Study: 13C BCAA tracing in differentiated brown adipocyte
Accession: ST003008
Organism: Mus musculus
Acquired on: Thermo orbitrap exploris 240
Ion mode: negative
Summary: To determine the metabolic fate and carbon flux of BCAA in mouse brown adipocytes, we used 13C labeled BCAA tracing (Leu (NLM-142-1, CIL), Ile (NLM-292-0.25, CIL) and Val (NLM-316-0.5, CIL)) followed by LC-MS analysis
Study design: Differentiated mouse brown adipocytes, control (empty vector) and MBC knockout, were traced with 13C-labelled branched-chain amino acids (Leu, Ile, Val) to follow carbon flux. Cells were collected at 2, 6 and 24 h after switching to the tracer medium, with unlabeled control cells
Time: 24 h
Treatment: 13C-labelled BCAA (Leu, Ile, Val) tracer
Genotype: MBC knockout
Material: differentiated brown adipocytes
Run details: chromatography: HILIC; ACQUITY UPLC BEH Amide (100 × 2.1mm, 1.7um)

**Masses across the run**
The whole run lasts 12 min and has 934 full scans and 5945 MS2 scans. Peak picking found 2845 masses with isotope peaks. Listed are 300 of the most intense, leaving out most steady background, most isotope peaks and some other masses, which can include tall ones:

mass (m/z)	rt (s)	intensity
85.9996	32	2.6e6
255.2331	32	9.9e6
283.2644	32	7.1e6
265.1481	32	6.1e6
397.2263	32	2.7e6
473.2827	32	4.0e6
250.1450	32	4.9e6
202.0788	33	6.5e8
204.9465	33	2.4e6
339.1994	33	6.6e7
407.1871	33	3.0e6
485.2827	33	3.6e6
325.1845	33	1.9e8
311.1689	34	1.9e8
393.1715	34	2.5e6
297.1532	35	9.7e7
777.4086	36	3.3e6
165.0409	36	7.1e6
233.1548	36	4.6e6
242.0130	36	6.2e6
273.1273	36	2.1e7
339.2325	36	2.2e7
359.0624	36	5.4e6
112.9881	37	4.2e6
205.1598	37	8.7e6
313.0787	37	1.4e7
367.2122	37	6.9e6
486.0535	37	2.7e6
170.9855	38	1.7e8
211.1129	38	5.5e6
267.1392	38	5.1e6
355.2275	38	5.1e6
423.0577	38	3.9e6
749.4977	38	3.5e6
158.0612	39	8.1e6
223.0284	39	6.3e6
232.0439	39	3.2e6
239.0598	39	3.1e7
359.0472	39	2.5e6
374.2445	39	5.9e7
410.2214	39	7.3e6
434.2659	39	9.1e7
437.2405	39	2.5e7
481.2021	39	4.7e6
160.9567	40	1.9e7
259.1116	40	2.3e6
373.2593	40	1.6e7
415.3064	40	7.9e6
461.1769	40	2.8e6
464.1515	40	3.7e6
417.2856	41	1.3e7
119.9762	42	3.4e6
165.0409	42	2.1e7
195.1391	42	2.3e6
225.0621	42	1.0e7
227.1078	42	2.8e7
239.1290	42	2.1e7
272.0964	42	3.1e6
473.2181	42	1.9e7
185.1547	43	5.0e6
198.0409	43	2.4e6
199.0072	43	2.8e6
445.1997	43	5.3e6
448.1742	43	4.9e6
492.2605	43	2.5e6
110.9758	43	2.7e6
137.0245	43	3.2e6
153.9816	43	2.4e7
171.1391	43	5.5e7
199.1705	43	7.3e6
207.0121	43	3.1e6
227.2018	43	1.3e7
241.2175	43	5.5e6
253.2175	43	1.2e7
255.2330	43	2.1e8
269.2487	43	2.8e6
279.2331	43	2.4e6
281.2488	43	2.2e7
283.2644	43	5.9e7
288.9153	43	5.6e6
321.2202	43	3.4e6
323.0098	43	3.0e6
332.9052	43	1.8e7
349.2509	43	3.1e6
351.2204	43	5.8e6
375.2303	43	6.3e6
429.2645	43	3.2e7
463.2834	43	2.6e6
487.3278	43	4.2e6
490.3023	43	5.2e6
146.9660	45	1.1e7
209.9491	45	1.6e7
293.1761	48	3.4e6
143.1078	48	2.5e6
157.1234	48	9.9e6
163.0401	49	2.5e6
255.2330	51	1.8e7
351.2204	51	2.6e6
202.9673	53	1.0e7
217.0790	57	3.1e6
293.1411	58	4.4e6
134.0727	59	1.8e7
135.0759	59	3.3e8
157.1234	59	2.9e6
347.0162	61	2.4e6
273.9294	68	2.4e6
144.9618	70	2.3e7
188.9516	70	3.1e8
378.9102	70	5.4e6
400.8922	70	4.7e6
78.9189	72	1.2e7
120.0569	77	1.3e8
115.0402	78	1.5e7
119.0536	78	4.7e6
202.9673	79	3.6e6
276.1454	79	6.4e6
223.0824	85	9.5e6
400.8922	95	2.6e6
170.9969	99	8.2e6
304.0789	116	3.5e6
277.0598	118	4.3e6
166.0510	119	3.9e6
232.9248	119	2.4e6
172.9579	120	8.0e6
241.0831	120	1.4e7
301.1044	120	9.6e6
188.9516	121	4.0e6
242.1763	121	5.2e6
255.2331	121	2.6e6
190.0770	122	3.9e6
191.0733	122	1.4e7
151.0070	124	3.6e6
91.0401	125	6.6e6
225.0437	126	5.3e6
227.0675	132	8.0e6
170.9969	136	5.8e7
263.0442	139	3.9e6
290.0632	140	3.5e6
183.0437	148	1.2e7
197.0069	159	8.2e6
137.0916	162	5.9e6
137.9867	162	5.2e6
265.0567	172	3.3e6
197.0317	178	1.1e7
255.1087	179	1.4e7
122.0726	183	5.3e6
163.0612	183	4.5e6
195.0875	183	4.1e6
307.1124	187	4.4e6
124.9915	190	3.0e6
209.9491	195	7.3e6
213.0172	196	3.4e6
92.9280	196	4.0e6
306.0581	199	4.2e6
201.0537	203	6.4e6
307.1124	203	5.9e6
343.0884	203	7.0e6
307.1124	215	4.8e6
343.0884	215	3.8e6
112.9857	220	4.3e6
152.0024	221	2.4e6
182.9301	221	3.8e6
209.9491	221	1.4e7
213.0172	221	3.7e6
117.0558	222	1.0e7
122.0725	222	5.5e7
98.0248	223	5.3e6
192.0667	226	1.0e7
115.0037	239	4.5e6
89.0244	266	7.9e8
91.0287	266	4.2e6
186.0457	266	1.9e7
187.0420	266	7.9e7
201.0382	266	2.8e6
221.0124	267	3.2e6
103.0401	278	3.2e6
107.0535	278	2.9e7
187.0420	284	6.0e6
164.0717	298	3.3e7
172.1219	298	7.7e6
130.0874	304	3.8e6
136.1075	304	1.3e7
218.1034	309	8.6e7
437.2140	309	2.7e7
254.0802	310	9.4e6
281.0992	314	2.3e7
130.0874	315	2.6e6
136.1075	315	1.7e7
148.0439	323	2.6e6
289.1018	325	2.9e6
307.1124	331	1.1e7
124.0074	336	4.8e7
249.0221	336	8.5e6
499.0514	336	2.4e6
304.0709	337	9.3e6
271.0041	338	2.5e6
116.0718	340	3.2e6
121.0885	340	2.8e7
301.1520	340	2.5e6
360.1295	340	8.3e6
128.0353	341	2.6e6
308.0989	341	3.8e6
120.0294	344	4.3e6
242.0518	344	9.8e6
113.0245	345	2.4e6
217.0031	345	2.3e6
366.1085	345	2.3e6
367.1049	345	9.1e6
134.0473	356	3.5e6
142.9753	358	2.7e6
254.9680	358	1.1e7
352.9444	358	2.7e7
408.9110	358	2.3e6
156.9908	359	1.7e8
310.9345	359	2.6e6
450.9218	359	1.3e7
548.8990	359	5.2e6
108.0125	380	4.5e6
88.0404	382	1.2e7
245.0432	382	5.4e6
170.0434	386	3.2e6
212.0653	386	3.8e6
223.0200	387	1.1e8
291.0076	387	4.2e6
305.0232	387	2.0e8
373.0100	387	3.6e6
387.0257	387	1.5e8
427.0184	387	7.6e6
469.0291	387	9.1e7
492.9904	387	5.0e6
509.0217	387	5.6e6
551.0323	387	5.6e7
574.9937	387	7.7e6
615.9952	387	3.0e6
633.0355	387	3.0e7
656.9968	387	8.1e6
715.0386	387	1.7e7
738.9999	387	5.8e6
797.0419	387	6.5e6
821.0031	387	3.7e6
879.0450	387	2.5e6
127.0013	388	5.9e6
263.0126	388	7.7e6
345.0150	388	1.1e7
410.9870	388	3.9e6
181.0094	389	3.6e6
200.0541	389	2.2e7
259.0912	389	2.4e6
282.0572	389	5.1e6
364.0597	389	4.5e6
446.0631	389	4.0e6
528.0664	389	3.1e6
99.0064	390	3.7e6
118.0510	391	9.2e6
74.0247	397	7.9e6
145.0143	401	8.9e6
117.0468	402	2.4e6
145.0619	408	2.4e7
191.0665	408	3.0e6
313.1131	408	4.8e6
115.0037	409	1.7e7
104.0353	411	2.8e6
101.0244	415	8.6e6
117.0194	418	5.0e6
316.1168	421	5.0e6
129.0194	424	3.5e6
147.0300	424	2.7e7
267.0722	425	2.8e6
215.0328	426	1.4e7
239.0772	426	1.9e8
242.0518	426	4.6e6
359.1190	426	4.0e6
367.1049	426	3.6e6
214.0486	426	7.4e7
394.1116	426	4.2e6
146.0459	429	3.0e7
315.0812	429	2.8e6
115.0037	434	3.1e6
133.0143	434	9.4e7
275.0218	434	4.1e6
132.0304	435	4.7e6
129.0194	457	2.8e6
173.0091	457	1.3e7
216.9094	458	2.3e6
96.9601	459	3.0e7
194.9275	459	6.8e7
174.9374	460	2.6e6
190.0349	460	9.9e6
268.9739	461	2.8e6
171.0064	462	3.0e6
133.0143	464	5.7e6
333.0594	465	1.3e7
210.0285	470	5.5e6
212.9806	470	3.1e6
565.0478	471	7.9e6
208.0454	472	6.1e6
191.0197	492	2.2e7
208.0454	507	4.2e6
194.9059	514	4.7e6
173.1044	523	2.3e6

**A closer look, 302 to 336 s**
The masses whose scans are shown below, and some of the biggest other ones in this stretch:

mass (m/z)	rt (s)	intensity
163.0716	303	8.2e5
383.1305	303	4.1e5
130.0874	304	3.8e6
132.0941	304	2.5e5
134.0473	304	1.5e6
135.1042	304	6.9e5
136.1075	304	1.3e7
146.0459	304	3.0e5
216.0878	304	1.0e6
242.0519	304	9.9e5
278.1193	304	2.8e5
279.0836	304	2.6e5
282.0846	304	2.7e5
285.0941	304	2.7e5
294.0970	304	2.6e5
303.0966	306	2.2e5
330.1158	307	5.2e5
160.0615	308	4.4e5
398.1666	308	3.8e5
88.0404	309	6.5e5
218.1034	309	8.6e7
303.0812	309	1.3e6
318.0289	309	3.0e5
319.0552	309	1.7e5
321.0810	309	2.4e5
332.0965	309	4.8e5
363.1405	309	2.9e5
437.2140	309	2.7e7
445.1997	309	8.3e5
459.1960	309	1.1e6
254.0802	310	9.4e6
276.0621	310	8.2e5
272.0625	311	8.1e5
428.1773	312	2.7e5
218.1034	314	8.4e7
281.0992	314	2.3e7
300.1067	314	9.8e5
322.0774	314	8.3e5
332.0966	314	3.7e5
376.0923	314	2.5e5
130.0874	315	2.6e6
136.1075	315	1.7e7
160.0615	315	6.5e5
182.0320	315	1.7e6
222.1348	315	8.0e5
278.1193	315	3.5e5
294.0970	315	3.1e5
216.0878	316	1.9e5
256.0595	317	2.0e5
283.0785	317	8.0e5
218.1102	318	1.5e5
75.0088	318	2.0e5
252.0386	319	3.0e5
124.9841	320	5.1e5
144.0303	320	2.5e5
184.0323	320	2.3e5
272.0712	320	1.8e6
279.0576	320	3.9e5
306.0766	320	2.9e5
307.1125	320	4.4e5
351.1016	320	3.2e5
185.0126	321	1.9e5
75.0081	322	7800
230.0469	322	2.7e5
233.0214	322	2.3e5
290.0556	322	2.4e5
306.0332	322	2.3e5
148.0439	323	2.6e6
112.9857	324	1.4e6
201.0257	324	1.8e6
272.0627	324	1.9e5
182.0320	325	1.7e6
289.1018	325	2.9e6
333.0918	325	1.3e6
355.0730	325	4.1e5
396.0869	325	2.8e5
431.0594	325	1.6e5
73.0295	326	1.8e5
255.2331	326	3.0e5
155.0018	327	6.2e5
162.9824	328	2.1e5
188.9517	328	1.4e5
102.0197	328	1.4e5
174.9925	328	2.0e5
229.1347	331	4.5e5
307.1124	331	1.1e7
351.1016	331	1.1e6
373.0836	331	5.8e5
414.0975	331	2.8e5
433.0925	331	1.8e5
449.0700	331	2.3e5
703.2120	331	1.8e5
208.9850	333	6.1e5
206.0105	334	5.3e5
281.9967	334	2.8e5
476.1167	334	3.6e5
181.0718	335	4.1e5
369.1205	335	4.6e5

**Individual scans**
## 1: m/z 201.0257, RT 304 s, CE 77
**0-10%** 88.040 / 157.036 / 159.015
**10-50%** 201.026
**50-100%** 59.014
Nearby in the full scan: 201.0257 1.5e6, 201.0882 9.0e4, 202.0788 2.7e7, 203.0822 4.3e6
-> Ranked ion formulas (unconfirmed): C5H13O4S2- 0.14.

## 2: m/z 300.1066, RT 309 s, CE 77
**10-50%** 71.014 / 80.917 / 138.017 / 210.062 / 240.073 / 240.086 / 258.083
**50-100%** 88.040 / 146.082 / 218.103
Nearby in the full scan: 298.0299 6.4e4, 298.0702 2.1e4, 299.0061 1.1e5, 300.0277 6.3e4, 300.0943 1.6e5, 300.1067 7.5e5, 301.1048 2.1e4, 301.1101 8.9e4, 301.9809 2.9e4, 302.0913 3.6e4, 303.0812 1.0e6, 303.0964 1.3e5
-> Mass differences fit C2H4O2 to 240.086. Fragments with one fitting formula: 146.082 C6H12NO3-, 88.040 C3H6NO2-, 71.014 C3H3O2-.

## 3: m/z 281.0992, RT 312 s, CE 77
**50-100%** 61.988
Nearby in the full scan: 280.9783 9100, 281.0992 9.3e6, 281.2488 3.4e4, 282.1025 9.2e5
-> Composition C9H17N2O8-; not identified further. Confidence 0.96.

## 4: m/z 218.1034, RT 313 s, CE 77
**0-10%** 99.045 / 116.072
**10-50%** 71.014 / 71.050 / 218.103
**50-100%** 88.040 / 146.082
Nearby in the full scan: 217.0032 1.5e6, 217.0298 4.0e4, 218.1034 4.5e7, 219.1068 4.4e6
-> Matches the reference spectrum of pantothenic acid. Formula C9H17NO5, ion [M-H]-, structure CC(C)(CO)C(O)C(=O)NCCC(=O)O. Compound class: Organic oxygen compounds / Organooxygen compounds.
Peak assignments:
m/z 218.103 C9H16NO5- (precursor)
m/z 146.082 C6H12NO3- loss of C3H4O2
m/z 116.072 C5H10NO2-
m/z 99.045 C5H7O2-
m/z 88.040 C3H6NO2-
m/z 71.050 C4H7O-
m/z 71.014 C3H3O2-

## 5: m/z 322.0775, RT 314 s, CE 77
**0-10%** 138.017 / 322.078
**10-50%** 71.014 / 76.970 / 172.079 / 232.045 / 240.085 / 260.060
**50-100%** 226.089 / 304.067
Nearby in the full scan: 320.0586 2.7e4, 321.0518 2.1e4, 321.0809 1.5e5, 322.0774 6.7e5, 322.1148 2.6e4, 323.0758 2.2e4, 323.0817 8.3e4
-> Mass differences fit H2O to 304.067. Fragments with one fitting formula: 71.014 C3H3O2-.

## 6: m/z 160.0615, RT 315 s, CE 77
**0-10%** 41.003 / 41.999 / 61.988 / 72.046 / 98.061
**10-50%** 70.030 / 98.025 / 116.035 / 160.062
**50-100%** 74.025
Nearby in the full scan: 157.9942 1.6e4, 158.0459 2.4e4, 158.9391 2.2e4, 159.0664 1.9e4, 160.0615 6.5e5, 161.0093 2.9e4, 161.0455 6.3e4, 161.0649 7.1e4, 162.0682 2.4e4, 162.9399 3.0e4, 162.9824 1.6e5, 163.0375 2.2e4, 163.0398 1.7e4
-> [M-H]- of C6H11NO4; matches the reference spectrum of CC(=O)NC(C(=O)O)C(C)O.
Peak assignments:
m/z 160.062 C6H10NO4- (precursor)
m/z 116.035 C4H6NO3- loss of C2H4O
m/z 98.025 C4H4NO2- loss of C2H6O2
m/z 74.025 C2H4NO2- glycinate
m/z 72.046 C3H6NO- loss of C3H4O3
m/z 70.030 C3H4NO- loss of C3H6O3
m/z 41.999 CNO- cyanate
m/z 41.003 C2HO-

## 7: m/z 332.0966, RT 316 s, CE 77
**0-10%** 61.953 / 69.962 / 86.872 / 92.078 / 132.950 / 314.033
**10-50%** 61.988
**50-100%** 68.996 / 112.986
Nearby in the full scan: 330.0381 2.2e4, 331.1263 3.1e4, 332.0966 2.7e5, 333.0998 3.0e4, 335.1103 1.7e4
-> Comes out with scan 4, and the two masses fit one molecule, C9H17NO5, as [M-H]- there and [M+CF3COO]- here. So this ion is probably C11H17F3NO7-.
Peak assignments:
m/z 112.986 C2F3O2-
m/z 68.996 CF3-

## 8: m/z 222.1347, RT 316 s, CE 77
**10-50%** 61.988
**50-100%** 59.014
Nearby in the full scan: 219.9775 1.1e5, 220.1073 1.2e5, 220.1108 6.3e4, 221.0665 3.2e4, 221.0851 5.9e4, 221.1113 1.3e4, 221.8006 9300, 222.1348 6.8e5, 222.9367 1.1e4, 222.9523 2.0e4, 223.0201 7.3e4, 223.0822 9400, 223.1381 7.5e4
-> Ion formula probably C9H20NO5-. Confidence 0.89.
Peak assignments:
m/z 59.014 C2H3O2-

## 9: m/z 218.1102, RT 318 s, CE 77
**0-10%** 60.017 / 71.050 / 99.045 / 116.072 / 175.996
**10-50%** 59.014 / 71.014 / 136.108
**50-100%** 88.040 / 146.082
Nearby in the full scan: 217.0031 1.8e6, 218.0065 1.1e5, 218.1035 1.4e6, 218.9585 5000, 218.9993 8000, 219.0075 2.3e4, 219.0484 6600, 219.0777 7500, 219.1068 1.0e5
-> Unknown. The spectrum may be mixed.

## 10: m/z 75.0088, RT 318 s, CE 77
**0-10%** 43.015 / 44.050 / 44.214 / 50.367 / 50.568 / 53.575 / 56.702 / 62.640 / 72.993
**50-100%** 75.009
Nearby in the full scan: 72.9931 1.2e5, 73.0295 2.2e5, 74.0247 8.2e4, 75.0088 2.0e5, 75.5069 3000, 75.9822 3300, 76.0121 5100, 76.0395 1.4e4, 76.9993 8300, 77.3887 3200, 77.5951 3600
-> Ion C2H3O3-, likely [M-H]- of C2H4O3; structure open.

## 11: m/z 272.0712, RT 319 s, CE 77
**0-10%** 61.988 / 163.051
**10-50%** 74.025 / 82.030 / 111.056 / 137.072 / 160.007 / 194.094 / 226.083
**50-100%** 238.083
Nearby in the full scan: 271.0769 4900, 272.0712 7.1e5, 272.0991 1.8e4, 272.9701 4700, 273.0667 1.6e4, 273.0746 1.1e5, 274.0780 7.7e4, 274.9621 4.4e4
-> Ion C10H14N3O4S-, likely [M-H]- of C10H15N3O4S; structure open. Confidence 0.99. Likely class: Carboxylic acids and derivatives.
Possible structures for C10H15N3O4S [M-H]- (probability):
0.16 O=C(O)CNC(=O)C(CS)NC(=O)C1CC=CN1 (in silico)
0.84 something else
Peak assignments:
m/z 238.083 C10H12N3O4- loss of H2S
m/z 226.083 C9H12N3O4- loss of CH2S
m/z 194.094 C9H12N3O2- loss of CH2O2S
m/z 163.051 C8H7N2O2-
m/z 160.007 C5H6NO3S-
m/z 137.072 C7H9N2O-
m/z 111.056 C5H7N2O-
m/z 82.030 C4H4NO-
m/z 74.025 C2H4NO2-

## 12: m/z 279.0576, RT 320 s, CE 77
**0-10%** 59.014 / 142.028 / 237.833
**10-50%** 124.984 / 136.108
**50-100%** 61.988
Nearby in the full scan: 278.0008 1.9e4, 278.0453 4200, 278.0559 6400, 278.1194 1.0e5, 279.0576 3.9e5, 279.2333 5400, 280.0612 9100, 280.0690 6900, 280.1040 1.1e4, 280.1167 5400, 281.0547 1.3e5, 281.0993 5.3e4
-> Ranked ion formulas (unconfirmed): C10H16ClN2O3S- 0.17.

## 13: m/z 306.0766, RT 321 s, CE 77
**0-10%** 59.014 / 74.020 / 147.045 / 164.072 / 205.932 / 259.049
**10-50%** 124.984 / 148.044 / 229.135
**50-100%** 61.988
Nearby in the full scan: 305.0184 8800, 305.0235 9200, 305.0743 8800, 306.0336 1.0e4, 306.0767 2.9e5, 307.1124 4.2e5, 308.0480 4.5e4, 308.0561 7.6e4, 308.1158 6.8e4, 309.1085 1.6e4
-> Ranked ion formulas (unconfirmed): C10H16N3O6S- 0.74; C18H12NO4- 0.09. Under C10H16N3O6S-: fragment formulas: 164.072 C9H10NO2-, 148.044 C5H10NO2S-, 59.014 C2H3O2-.

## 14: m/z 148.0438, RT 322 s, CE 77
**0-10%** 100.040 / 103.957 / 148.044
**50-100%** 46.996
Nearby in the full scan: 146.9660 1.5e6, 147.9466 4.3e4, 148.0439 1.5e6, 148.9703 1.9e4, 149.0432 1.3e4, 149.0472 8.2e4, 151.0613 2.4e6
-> Methionine, CSCCC(N)C(=O)O; C5H11NO2S, [M-H]-. No standard was run. Confidence 0.90. Likely class: Carboxylic acids and derivatives.
Possible structures for C5H11NO2S [M-H]- (probability):
0.90 Methionine, CSCCC(N)C(=O)O
0.10 something else
Peak assignments:
m/z 148.044 C5H10NO2S- (precursor)
m/z 46.996 CH3S-

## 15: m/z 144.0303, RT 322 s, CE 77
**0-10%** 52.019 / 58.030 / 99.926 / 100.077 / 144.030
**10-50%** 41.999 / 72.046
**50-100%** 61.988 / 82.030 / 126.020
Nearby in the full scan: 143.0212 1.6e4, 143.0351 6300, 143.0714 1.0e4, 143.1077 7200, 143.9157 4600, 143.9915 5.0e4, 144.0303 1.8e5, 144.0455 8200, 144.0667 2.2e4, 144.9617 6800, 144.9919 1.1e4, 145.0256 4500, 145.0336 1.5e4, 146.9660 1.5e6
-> Composition C5H6NO4-; not identified further. Confidence 1.00.
Peak assignments:
m/z 144.030 C5H6NO4- (precursor)
m/z 126.020 C5H4NO3- loss of H2O
m/z 82.030 C4H4NO- loss of CH2O3
m/z 72.046 C3H6NO- loss of C2O3
m/z 41.999 CNO-

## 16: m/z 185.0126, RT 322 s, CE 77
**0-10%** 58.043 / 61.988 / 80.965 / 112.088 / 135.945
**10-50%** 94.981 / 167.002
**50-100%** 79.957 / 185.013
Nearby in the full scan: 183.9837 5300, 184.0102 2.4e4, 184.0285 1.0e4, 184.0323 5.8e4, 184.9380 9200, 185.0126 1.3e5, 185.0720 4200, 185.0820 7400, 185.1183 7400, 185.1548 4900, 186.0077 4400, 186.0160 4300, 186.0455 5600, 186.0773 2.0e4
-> Composition C4H9O6S-; not identified further. Confidence 1.00.
Peak assignments:
m/z 185.013 C4H9O6S- (precursor)
m/z 167.002 C4H7O5S- loss of H2O
m/z 94.981 CH3O3S- loss of C3H6O3
m/z 80.965 HO3S-

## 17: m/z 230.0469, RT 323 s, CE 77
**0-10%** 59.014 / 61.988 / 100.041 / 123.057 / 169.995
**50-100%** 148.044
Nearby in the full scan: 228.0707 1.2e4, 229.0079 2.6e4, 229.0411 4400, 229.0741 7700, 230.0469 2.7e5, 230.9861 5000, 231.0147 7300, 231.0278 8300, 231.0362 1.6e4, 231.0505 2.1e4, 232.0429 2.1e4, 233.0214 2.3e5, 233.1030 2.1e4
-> Elutes with scan 14, and the two masses fit one molecule, C5H11NO2S, as [M-H]- there and [M-H+CH3COONa]- here. From this scan alone: Fragments with one fitting formula: 59.014 C2H3O2-.

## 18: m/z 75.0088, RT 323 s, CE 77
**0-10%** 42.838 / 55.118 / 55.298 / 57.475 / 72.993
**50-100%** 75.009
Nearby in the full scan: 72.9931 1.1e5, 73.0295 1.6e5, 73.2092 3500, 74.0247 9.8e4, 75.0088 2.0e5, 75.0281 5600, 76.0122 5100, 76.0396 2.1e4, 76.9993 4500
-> Composition C2H3O3-; not identified further. This scan alone may not settle the call.

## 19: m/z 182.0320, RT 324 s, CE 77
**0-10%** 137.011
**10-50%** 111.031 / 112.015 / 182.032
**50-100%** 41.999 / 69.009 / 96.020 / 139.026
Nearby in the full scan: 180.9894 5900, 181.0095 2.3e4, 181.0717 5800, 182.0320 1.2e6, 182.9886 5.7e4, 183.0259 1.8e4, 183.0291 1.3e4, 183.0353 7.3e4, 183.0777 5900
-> Composition C5H4N5O3-; not identified further. Confidence 1.00.
Peak assignments:
m/z 182.032 C5H4N5O3- (precursor)
m/z 139.026 C4H3N4O2- loss of HNCO
m/z 112.015 C3H2N3O2- loss of C2H2N2O
m/z 96.020 C3H2N3O- loss of C2H2N2O2
m/z 69.009 C2HN2O-
m/z 41.999 CNO-

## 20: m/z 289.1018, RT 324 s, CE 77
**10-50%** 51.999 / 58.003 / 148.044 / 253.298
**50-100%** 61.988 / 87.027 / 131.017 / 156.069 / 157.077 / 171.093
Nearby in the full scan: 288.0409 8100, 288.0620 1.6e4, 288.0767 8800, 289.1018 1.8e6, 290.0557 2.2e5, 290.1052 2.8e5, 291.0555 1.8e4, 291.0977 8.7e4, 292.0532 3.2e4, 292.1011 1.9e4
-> Composition C15H17N2O2S-; not identified further. This ion alone may not settle the call. Confidence 0.91.
Peak assignments:
m/z 171.093 C11H11N2-
m/z 157.077 C10H9N2-
m/z 156.069 C10H8N2-•
m/z 148.044 C5H10NO2S-
m/z 131.017 C5H7O2S-
m/z 87.027 C4H7S-

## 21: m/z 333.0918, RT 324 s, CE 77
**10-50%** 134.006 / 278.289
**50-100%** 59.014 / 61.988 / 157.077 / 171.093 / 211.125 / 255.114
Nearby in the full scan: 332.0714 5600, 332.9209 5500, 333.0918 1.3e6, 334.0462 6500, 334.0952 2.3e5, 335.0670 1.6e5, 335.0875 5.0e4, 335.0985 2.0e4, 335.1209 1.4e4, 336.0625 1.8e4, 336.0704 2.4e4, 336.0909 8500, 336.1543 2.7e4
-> Ion formula probably C16H17N2O4S-. Confidence 0.77. Likely class: Carboxylic acids and derivatives.
Peak assignments:
m/z 255.114 C15H15N2O2- loss of CH2O2S
m/z 211.125 C14H15N2-
m/z 171.093 C11H11N2-
m/z 157.077 C10H9N2-
m/z 134.006 C7H4NS-
m/z 59.014 C2H3O2-

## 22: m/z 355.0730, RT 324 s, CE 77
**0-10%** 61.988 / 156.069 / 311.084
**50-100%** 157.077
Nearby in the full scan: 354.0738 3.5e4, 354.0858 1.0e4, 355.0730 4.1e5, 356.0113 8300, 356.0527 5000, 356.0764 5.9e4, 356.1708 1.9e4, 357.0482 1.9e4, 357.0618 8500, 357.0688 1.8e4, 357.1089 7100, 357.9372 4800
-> Comes out with scan 21, and the two masses fit one molecule, C16H18N2O4S, as [M-H]- there and [M+Na-2H]- here. That would make the ion C16H16N2NaO4S-.
Peak assignments:
m/z 311.084 C15H16N2NaO2S- loss of CO2
m/z 157.077 C10H9N2-

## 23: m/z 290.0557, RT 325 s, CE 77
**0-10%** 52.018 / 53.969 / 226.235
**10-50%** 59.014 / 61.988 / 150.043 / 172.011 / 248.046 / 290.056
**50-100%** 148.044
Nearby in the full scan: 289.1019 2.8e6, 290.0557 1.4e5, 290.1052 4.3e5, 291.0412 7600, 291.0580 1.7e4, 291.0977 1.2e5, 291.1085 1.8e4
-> Fragments with one fitting formula: 59.014 C2H3O2-. The spectrum may be mixed.

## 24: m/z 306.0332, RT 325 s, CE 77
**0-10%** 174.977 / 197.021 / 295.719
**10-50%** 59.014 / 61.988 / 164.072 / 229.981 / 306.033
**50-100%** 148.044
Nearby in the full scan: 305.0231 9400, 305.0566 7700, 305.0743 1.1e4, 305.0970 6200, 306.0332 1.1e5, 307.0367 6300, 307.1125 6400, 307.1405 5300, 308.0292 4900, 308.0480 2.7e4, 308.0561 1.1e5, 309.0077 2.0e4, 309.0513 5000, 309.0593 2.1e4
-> Ranked ion formulas (unconfirmed): C7H18NO6P2S- 0.09. Fragments with one fitting formula: 59.014 C2H3O2-.

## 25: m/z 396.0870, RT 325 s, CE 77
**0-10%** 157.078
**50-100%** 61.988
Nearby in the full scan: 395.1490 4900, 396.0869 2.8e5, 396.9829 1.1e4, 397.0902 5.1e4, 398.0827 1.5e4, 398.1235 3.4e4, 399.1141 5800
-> Comes out with scan 22, and the two masses fit one molecule, C16H18N2O4S, as [M+Na-2H]- there and [M+NO3]- here. Going by this scan only: Ranked ion formulas (unconfirmed): C16H18N3O7S- 0.82.

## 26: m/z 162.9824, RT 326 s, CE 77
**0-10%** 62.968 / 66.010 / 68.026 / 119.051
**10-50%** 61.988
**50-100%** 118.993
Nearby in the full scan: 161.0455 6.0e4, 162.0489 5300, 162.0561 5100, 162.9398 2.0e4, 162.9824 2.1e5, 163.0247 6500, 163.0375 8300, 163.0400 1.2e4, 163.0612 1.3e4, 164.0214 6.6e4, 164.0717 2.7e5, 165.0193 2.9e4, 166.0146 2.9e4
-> Ion formula probably C3F5O2-. Confidence 0.87.
Peak assignments:
m/z 118.993 C2F5- loss of CO2

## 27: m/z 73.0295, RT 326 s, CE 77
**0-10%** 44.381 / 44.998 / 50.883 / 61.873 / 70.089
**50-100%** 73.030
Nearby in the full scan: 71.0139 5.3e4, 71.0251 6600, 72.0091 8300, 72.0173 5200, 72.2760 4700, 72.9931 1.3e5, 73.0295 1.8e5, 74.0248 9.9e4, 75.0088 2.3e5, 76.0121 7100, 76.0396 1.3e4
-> Composition C3H5O2-; not identified further. Confidence 1.00.
Possible structures (probability):
0.10 propionate, CCC(=O)O as [M-H]-
0.04 Hydroxyacetone, CC(=O)CO as [M-H]-
0.03 Glycerol, OCC(O)CO as [M-H-H2O]-
0.03 Methyl acetate, COC(C)=O as [M-H]-
0.80 something else
Peak assignments:
m/z 73.030 C3H5O2- (precursor)
m/z 44.998 CHO2- loss of C2H4

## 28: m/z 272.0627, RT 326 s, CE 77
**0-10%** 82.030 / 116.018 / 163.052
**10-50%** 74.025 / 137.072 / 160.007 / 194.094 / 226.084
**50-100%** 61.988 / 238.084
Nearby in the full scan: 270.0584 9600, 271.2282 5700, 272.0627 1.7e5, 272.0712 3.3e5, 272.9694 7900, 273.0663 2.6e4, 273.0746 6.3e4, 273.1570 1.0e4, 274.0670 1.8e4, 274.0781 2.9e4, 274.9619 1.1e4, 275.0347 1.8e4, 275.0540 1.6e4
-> Fragments with one fitting formula: 74.025 C2H4NO2-. Possible markers: 74.025 (glycinate). The spectrum may be mixed.

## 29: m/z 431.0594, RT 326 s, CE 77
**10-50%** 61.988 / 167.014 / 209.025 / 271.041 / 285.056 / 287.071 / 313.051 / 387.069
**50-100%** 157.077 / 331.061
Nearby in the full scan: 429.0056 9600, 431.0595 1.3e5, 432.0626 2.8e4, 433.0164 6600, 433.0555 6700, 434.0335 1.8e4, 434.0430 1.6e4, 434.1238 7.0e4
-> Mass differences fit CO2 to 387.069. Fragments with one fitting formula: 157.077 C10H9N2-.

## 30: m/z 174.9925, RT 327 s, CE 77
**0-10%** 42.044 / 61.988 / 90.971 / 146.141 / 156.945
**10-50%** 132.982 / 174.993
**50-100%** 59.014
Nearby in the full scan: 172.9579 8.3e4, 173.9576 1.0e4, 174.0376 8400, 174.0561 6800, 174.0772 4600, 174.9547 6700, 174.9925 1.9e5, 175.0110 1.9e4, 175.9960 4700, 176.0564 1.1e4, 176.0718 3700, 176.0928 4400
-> Mass differences fit C2H2O to 132.982. Fragments with one fitting formula: 59.014 C2H3O2-.

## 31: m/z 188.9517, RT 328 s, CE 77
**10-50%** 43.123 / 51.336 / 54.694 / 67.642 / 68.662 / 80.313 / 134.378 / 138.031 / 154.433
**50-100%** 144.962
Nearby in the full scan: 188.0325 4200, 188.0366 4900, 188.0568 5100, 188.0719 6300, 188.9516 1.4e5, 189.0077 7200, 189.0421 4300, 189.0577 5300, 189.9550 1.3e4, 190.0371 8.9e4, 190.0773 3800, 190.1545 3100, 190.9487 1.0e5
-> Composition C7H3Cl2O2-; not identified further. This scan alone may not settle the call. Some main peaks are unassigned, so the spectrum may be mixed.

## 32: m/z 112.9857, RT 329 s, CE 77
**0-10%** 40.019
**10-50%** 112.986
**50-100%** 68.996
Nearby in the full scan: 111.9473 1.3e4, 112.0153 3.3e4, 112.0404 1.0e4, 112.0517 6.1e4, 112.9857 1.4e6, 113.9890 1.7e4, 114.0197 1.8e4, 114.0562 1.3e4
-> Likely Trifluoroacetic acid, O=C(O)C(F)(F)F (C2HF3O2, [M-H]-). Confidence 0.82. Likely class: Carboxylic acids and derivatives.
Possible structures for C2HF3O2 [M-H]- (probability):
0.82 Trifluoroacetic acid, O=C(O)C(F)(F)F
0.18 something else
Peak assignments:
m/z 112.986 C2F3O2- (precursor)
m/z 68.996 CF3- loss of CO2

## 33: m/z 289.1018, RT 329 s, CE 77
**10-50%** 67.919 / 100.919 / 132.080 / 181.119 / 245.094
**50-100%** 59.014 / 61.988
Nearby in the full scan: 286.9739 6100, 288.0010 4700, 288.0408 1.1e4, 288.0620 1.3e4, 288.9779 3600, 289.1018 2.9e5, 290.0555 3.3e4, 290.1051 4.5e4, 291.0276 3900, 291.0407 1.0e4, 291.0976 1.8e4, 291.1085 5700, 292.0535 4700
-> Composition C15H17N2O2S-; not identified further. This ion alone may not settle the call. Some main peaks are unassigned, so the spectrum may be mixed.

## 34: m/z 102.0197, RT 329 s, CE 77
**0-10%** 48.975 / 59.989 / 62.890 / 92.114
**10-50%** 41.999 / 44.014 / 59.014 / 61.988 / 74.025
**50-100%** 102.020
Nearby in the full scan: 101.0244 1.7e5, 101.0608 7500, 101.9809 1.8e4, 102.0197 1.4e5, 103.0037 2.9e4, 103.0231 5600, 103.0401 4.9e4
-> Composition C3H4NO3-; not identified further. Confidence 1.00. Likely class: Carboxylic acids and derivatives.
Peak assignments:
m/z 102.020 C3H4NO3- (precursor)
m/z 74.025 C2H4NO2- loss of CO
m/z 59.014 C2H3O2- loss of HNCO
m/z 44.014 CH2NO- loss of C2H2O2
m/z 41.999 CNO- loss of C2H4O2

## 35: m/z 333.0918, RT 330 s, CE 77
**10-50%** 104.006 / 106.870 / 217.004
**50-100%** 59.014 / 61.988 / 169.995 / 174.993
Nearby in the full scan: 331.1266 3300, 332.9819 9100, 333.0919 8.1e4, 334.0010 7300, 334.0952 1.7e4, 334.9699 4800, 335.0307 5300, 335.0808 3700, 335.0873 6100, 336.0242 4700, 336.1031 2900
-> Elutes with scan 22, and together they fit one molecule, C16H18N2O4S, as [M+Na-2H]- there and [M-H]- here. So this ion is probably C16H17N2O4S-.
Peak assignments:
m/z 59.014 C2H3O2-

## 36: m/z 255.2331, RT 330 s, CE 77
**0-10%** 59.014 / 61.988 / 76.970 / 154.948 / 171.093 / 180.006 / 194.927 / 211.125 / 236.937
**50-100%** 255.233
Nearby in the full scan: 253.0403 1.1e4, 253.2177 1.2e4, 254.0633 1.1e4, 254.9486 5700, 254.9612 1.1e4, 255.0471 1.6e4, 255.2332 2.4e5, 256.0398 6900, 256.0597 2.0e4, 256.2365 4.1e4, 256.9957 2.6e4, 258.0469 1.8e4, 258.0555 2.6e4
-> Composition C16H31O2-; not identified further.

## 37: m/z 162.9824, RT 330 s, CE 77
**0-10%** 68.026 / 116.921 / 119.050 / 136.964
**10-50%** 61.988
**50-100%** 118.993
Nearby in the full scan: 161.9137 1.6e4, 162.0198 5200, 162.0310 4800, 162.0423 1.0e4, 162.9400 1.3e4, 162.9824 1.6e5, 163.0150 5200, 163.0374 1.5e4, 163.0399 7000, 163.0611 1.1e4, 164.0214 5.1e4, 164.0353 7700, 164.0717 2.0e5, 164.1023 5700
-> Ion formula probably C3F5O2-. Confidence 0.87.
Peak assignments:
m/z 118.993 C2F5- loss of CO2

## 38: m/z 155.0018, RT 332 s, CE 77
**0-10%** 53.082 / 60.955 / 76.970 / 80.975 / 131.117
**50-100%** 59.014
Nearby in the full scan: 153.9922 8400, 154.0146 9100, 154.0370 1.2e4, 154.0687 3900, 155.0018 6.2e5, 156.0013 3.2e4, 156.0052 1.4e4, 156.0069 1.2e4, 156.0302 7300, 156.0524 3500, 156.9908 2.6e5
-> Ion formula probably C3H7O5S-. This scan alone may not settle the call. Confidence 0.82.
Peak assignments:
m/z 76.970 CHO2S- loss of C2H6O3
m/z 59.014 C2H3O2- loss of CH4O3S

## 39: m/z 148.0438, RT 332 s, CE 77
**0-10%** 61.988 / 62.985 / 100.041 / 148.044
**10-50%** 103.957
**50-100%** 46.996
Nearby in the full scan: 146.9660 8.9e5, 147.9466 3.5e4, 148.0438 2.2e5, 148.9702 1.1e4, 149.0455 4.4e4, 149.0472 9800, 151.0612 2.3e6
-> Not annotated.

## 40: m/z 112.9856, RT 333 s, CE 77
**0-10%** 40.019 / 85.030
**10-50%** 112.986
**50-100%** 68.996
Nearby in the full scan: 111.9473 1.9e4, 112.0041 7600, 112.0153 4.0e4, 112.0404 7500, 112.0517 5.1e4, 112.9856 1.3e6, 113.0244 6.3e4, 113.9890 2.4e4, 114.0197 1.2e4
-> Likely Trifluoroacetic acid, O=C(O)C(F)(F)F (C2HF3O2, [M-H]-). Confidence 0.82. Likely class: Carboxylic acids and derivatives.
Possible structures for C2HF3O2 [M-H]- (probability):
0.82 Trifluoroacetic acid, O=C(O)C(F)(F)F
0.18 something else
Peak assignments:
m/z 112.986 C2F3O2- (precursor)
m/z 68.996 CF3- loss of CO2

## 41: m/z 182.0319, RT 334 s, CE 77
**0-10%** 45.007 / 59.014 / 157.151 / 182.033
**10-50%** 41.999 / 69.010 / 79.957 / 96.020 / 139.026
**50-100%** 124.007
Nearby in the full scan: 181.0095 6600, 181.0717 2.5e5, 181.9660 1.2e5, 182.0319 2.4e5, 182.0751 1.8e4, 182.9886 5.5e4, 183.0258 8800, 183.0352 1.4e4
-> Ion formula probably C5H4N5O3-. Some main peaks are unassigned, so the spectrum may be mixed.

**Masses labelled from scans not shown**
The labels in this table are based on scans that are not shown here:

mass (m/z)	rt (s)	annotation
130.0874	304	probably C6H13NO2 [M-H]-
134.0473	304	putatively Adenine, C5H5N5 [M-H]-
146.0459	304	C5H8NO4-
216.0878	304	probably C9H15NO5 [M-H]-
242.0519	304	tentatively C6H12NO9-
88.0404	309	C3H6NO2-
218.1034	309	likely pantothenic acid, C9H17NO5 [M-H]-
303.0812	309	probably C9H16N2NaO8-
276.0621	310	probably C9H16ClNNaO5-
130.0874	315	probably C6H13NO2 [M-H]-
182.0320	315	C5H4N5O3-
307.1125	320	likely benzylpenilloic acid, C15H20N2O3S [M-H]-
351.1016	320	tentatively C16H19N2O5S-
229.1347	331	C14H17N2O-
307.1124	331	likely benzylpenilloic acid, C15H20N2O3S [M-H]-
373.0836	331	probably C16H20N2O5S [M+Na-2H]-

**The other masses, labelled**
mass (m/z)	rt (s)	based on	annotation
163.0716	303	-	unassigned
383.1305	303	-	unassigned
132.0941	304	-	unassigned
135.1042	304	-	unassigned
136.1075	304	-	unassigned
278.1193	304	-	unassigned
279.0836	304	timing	probably [M+NO3]- of the molecule that gives 216.0878 (C9H15NO5)
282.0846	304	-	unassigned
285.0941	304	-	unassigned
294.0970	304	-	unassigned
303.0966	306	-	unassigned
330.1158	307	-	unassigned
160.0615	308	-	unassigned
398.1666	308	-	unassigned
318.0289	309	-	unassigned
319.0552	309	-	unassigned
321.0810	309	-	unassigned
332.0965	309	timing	probably [M+CF3COO]- of the molecule that gives 218.1034 (likely pantothenic acid)
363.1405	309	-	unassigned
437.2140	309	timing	probably [2M-H]- of the molecule that gives 218.1034 (likely pantothenic acid)
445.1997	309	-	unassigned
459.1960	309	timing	probably [2M+Na-2H]- of the molecule that gives 218.1034 (likely pantothenic acid)
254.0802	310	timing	probably [M+Cl]- of the molecule that gives 218.1034 (likely pantothenic acid)
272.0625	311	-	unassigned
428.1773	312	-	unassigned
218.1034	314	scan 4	putatively pantothenic acid, C9H17NO5 [M-H]-
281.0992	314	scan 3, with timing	probably [M+NO3]- of the molecule that gives 218.1034 (putatively pantothenic acid)
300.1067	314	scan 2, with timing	probably [M-H+CH3COONa]- of the molecule that gives 218.1034 (putatively pantothenic acid)
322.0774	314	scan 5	unassigned
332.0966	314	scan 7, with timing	probably [M+CF3COO]- of the molecule that gives 218.1034 (putatively pantothenic acid)
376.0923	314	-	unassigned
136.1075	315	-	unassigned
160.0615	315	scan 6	putatively CC(=O)NC(C(=O)O)C(C)O, C6H11NO4 [M-H]-
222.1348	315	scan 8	tentatively C9H20NO5-
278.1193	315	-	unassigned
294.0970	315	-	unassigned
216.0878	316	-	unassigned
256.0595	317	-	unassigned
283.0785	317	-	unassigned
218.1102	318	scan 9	unassigned
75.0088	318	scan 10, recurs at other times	probably C2H4O3 [M-H]- (perhaps background, or a peak's tail)
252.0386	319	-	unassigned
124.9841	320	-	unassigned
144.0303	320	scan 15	C5H6NO4-
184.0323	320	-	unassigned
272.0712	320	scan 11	probably C10H15N3O4S [M-H]-
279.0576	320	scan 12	unassigned
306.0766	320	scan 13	unassigned
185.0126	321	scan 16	C4H9O6S-
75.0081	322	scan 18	probably C2H3O3-
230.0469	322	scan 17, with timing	probably [M-H+CH3COONa]- of the molecule that gives 148.0439 (Methionine)
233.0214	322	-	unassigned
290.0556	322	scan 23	unassigned
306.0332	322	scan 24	unassigned
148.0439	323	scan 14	Methionine, C5H11NO2S [M-H]-
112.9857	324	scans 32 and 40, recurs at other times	likely Trifluoroacetic acid, C2HF3O2 [M-H]-, usually a lab contaminant (perhaps background, or a peak's tail)
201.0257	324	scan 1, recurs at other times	unassigned (perhaps background, or a peak's tail)
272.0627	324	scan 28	unassigned
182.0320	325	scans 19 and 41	C5H4N5O3-
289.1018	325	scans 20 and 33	probably C15H17N2O2S-
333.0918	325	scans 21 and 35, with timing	probably [M-H]- of the molecule that gives 355.0730 (C16H18N2O4S)
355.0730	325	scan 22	probably C16H18N2O4S [M+Na-2H]-
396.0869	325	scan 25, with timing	probably [M+NO3]- of the molecule that gives 355.0730 (C16H18N2O4S)
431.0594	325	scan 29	unassigned
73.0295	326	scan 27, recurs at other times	C3H5O2- (perhaps background, or a peak's tail)
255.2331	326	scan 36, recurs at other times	probably C16H31O2- (perhaps background, or a peak's tail)
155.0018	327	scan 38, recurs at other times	tentatively C3H7O5S- (perhaps background, or a peak's tail)
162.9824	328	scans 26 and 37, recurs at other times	tentatively C3F5O2- (perhaps background, or a peak's tail)
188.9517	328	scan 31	probably C7H3Cl2O2- (the spectrum may be mixed)
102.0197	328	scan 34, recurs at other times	C3H4NO3- (perhaps background, or a peak's tail)
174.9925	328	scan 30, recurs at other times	unassigned (perhaps background, or a peak's tail)
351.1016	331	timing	probably [M-H]- of the molecule that gives 373.0836 (C16H20N2O5S)
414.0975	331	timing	probably [M+NO3]- of the molecule that gives 373.0836 (C16H20N2O5S)
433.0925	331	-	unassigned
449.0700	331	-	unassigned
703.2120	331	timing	probably [2M-H]- of the molecule that gives 373.0836 (C16H20N2O5S)
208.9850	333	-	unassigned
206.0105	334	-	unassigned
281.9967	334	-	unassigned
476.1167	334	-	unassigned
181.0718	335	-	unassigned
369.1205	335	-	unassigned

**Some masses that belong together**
- At 304 s, 2 masses probably come from one molecule, C9H15NO5: 216.0878 [M-H]- and 279.0836 [M+NO3]-.
- At 309 s, 5 masses probably come from one molecule, likely pantothenic acid (C9H17NO5): 218.1034 [M-H]-, 254.0802 [M+Cl]-, 332.0965 [M+CF3COO]-, 437.2140 [2M-H]- and 459.1960 [2M+Na-2H]-.
- At 314 s, 4 masses probably come from one molecule, putatively pantothenic acid (C9H17NO5): 218.1034 [M-H]-, 281.0992 [M+NO3]-, 300.1067 [M-H+CH3COONa]- and 332.0966 [M+CF3COO]-.
- At 323 s, 2 masses probably come from one molecule, Methionine (C5H11NO2S): 148.0439 [M-H]- and 230.0469 [M-H+CH3COONa]-.
- At 325 s, 3 masses probably come from one molecule, C16H18N2O4S: 355.0730 [M+Na-2H]-, 333.0918 [M-H]- and 396.0869 [M+NO3]-.
- At 331 s, 4 masses probably come from one molecule, C16H20N2O5S: 373.0836 [M+Na-2H]-, 351.1016 [M-H]-, 414.0975 [M+NO3]- and 703.2120 [2M-H]-.